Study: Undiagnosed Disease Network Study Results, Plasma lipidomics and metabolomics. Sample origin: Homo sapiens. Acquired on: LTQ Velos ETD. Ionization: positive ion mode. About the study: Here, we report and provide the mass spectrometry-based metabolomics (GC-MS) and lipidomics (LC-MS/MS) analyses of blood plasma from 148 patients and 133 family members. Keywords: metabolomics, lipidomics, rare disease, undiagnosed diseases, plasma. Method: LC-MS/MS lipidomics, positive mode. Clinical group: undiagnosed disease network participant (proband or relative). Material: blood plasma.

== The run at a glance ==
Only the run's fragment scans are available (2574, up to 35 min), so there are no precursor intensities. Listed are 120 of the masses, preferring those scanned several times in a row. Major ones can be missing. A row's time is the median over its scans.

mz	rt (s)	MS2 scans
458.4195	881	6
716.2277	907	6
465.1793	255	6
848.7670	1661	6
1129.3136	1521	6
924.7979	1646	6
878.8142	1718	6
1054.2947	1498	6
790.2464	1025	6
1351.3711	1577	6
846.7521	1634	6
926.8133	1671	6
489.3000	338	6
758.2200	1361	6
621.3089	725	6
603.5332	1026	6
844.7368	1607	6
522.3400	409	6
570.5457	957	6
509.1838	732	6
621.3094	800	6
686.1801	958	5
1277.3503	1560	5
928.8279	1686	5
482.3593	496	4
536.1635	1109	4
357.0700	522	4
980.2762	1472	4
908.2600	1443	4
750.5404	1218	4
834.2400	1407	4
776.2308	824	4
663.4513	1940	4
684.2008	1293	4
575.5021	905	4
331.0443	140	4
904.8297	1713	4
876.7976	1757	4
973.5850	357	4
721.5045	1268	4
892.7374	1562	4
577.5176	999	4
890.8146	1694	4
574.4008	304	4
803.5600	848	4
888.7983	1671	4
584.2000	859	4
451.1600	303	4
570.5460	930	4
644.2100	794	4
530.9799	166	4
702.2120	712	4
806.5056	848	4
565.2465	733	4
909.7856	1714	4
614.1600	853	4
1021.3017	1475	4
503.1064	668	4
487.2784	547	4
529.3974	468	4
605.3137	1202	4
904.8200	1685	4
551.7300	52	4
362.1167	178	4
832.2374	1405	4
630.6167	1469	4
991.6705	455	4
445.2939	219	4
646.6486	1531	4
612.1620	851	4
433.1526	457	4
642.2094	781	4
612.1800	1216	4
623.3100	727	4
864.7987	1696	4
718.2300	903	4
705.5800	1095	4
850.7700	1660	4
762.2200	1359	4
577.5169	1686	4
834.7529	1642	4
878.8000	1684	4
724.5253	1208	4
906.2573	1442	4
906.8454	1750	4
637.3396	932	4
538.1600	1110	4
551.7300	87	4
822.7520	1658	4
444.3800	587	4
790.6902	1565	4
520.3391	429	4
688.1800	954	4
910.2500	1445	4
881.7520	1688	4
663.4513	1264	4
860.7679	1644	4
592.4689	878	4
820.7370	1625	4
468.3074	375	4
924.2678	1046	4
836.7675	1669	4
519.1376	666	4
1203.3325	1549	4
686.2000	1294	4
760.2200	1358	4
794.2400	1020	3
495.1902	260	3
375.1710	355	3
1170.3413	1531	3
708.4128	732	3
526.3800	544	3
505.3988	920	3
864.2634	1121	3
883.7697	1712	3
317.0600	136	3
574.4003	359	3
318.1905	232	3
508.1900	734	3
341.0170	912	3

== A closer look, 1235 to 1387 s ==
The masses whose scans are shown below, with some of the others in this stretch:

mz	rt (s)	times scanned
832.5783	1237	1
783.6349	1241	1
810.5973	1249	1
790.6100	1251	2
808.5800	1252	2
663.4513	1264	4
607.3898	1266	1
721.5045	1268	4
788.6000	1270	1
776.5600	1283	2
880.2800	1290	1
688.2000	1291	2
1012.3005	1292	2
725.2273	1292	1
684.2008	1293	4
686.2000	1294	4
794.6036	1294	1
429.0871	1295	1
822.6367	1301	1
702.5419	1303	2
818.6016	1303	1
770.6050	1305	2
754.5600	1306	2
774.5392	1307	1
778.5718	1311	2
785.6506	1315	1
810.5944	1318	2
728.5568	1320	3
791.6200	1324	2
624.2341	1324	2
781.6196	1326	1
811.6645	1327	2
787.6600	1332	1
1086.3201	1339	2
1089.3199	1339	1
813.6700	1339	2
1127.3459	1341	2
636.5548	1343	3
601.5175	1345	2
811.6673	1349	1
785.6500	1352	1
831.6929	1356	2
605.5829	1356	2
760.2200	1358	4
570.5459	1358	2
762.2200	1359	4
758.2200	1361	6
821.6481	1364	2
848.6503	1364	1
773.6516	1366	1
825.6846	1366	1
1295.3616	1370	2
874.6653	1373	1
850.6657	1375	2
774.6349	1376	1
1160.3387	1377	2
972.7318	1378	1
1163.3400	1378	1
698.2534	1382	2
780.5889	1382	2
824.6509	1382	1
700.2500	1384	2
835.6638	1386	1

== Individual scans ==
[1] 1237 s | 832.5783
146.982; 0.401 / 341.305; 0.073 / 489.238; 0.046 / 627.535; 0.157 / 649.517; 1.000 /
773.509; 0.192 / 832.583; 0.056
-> A weak lead: PC 38:4, C46H84NO8P, [M+Na]+.
Peak assignments:
146.982: C2H5NaO4P+
341.305: C21H41O3+
489.238: C25H39NaO6P+
627.535: C41H71O4+
773.509: C43H75NaO8P+
832.583: precursor

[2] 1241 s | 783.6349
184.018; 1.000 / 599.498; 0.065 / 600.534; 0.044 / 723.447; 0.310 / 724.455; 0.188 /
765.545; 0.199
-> Likely the lipid SM 40:3;O2 (C45H87N2O6P, [M+H]+). A better scan would help confirm this.
Peak assignments:
600.534: C39H70NO3+

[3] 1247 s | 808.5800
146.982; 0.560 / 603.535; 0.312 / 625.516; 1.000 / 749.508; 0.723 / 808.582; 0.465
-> Ion formula probably C44H84NNaO8P+. Likely class: Glycerophospholipids.
Peak assignments:
146.982: C2H5NaO4P+
603.535: C39H71O4+
749.508: C41H75NaO8P+
808.582: precursor

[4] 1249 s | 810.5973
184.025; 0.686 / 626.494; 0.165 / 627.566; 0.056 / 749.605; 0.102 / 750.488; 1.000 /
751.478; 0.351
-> Ion formula C46H85NO8P+; adduct and structure open. A better scan would help confirm this. Some main peaks are unassigned, so the spectrum may be mixed.

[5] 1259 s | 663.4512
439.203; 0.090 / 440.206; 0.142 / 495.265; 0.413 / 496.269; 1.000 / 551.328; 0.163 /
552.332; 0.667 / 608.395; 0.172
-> Likely Tris(2,4-di-tert-butylphenyl)phosphate, CC(C)(C)c1ccc(OP(=O)(Oc2ccc(C(C)(C)C)cc2C(C)(C)C)Oc2ccc(C(C)(C)C)cc2C(C)(C)C)c(C(C)(C)C)c1 (C42H63O4P, [M+H]+).

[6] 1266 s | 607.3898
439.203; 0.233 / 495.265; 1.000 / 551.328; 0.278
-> Likely formula C38H55O4P ([M+H]+, ion C38H56O4P+). Likely class: Organic phosphoric acids and derivatives.
Ranked candidates for C38H55O4P [M+H]+:
0.16 CC(C)(C)c1ccc(OP(=O)(Oc2ccc(C(C)(C)C)cc2C(C)(C)C)Oc2ccc(C(C)(C)C)cc2C(C)(C)C)cc1 (in silico)
0.04 (2-tert-butylphenyl) bis(2,4-ditert-butylphenyl) phosphate, CC(C)(C)c1ccc(OP(=O)(Oc2ccccc2C(C)(C)C)Oc2ccc(C(C)(C)C)cc2C(C)(C)C)c(C(C)(C)C)c1
0.80 something else
Peak assignments:
439.203: C26H32O4P+
495.265: C30H40O4P+
551.328: C34H48O4P+

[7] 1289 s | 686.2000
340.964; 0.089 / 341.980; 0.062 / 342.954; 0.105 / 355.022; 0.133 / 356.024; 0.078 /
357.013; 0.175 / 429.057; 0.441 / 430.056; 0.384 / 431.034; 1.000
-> Reads as siloxane background ion. A better scan would help confirm this.

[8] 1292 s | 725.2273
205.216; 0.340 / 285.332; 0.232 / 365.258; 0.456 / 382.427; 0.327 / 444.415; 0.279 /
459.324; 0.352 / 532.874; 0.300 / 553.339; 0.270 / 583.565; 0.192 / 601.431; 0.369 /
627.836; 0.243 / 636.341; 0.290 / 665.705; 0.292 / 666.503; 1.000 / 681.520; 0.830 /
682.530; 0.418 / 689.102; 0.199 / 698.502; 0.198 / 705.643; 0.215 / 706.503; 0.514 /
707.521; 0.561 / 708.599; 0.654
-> Ion formula probably C33H41O18+. A better scan would help confirm this. Some main peaks are unassigned, so the spectrum may be mixed.

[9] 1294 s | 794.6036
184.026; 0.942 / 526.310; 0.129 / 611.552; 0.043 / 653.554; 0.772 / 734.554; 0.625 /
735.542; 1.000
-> Ion formula probably C46H85NO7P+.

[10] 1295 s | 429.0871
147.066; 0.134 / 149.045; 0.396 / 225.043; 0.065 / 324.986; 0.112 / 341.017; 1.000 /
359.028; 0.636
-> Reads as siloxane background ion.

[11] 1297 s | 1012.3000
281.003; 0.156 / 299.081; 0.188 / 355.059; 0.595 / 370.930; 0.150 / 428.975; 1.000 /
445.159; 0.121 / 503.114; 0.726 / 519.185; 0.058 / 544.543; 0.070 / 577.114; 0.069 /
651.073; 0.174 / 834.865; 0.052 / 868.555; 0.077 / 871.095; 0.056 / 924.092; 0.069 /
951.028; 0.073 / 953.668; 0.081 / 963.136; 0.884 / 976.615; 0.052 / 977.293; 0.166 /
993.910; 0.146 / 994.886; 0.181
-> Reads as siloxane background ion. A better scan would help confirm this.

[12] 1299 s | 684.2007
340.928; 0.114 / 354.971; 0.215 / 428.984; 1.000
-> Reads as siloxane background ion. A better scan would help confirm this.

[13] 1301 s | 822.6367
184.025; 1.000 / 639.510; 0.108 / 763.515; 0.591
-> Ion formula probably C48H89NO7P+. A better scan would help confirm this.

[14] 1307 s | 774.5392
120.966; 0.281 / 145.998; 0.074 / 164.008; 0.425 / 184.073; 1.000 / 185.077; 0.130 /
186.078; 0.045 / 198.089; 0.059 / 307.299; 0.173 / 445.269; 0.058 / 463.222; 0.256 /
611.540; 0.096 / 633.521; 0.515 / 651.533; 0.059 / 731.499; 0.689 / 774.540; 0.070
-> Ion formula probably C43H78NNaO7P+. Likely class: Glycerophospholipids. A better scan would help confirm this.
Peak assignments:
145.998: C2H6NNaO3P+
164.008: C2H8NNaO4P+
307.299: C21H39O+
445.269: C21H43NaO6P+
463.222: C23H37NaO6P+
611.540: C41H71O3+
731.499: C41H73NaO7P+
774.540: precursor

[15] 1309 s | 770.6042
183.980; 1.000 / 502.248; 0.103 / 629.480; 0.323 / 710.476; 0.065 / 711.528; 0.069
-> Ion formula probably C44H85NO7P+. A better scan would help confirm this.

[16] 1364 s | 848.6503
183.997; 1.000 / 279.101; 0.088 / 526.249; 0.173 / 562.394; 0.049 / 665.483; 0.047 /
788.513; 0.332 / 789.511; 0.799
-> Ion formula probably C50H91NO7P+. A better scan would help confirm this. Some main peaks are unassigned, so the spectrum may be mixed.

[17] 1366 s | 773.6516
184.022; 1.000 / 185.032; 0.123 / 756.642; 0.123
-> Ion formula C44H90N2O6P+; adduct and structure open. A better scan would help confirm this. Some main peaks are unassigned, so the spectrum may be mixed.

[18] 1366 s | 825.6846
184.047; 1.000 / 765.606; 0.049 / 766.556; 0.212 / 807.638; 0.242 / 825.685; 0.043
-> Ion formula probably C48H94N2O6P+.

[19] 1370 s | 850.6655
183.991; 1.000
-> A weak lead: PC 42:3, C50H94NO8P, [M+H-H2O]+. A better scan would help confirm this.
Peak assignments:
183.991: C7H5O4P+•

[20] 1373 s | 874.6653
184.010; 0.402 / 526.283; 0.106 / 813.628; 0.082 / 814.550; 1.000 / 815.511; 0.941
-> Ion formula probably C52H93NO7P+. A better scan would help confirm this. Some main peaks are unassigned, so the spectrum may be mixed.

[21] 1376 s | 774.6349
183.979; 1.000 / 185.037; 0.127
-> Ion formula probably C44H89NO7P+.

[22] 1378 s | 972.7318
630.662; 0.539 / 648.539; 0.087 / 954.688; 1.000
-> Ion formula probably C54H102NO13+. A better scan would help confirm this. Some main peaks are unassigned, so the spectrum may be mixed.

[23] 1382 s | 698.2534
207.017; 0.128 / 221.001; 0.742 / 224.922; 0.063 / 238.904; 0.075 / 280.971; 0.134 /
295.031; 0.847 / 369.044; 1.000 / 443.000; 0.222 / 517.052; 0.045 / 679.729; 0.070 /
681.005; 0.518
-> Reads as siloxane background ion. A better scan would help confirm this.

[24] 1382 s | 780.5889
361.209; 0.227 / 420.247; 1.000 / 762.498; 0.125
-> Ion formula probably C45H83NO7P+.

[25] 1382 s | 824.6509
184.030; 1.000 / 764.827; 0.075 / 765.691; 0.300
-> Likely formula C48H92NO8P ([M+H-H2O]+, ion C48H91NO7P+).

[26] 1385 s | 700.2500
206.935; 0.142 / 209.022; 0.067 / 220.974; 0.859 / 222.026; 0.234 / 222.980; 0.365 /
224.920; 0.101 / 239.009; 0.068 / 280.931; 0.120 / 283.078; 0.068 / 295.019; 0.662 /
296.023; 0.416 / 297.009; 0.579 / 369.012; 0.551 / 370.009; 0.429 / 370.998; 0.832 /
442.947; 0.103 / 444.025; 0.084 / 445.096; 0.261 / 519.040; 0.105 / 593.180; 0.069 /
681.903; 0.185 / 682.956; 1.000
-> Reads as siloxane background ion. A better scan would help confirm this.

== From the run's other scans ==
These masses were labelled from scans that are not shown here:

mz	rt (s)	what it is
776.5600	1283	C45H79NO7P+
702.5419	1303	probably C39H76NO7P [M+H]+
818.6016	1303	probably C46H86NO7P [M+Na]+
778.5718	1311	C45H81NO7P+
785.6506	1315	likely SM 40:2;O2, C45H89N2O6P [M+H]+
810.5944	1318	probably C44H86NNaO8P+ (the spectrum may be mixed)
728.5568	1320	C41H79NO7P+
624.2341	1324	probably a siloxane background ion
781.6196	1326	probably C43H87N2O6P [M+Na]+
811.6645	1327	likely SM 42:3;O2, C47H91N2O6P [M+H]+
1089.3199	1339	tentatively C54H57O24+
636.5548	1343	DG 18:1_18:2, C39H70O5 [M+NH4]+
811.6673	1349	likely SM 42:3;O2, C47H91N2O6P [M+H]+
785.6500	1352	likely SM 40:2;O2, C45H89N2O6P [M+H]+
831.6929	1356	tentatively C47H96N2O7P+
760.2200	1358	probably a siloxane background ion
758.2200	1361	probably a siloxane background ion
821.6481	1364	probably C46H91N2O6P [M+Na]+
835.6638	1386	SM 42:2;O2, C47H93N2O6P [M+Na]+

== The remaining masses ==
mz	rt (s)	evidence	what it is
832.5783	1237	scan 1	tentatively PC 38:4, C46H84NO8P [M+Na]+
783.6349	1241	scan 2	likely SM 40:3;O2, C45H87N2O6P [M+H]+
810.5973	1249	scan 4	probably C46H85NO8P+ (the spectrum may be mixed)
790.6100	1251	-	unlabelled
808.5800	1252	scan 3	tentatively C44H84NNaO8P+
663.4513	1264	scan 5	likely Tris(2,4-di-tert-butylphenyl)phosphate, C42H63O4P [M+H]+, usually a lab contaminant
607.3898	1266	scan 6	probably C38H55O4P [M+H]+
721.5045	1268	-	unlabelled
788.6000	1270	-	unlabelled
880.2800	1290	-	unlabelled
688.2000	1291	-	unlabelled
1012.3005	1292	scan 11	probably a siloxane background ion
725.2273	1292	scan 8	tentatively C33H41O18+ (the spectrum may be mixed)
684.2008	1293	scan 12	probably a siloxane background ion
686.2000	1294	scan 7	probably a siloxane background ion
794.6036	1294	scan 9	tentatively C46H85NO7P+
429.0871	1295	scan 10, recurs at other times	probably a siloxane background ion (perhaps background, or a peak's tail)
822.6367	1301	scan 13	tentatively C48H89NO7P+
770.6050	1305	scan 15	tentatively C44H85NO7P+
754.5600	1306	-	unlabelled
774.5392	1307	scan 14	tentatively C43H78NNaO7P+
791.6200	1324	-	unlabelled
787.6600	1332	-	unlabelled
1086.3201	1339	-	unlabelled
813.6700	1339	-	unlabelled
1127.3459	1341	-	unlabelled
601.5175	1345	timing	probably [M+H-H2O]+ of the molecule that gives 636.5548 (DG 18:1_18:2)
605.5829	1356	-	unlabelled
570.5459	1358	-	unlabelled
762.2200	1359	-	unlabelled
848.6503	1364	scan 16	tentatively C50H91NO7P+ (the spectrum may be mixed)
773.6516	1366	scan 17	probably C44H90N2O6P+ (the spectrum may be mixed)
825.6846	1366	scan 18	tentatively C48H94N2O6P+
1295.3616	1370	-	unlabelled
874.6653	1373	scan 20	tentatively C52H93NO7P+ (the spectrum may be mixed)
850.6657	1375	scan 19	tentatively PC 42:3, C50H94NO8P [M+H-H2O]+
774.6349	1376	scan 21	tentatively C44H89NO7P+
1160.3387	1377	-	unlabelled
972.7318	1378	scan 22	tentatively C54H102NO13+ (the spectrum may be mixed)
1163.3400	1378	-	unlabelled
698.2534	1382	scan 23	probably a siloxane background ion
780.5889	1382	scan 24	tentatively C45H83NO7P+
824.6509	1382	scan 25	probably C48H92NO8P [M+H-H2O]+
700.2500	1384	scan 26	probably a siloxane background ion

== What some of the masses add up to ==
- At 1343 s, 2 masses probably come from one molecule, DG 18:1_18:2 (C39H70O5): 636.5548 [M+NH4]+ and 601.5175 [M+H-H2O]+.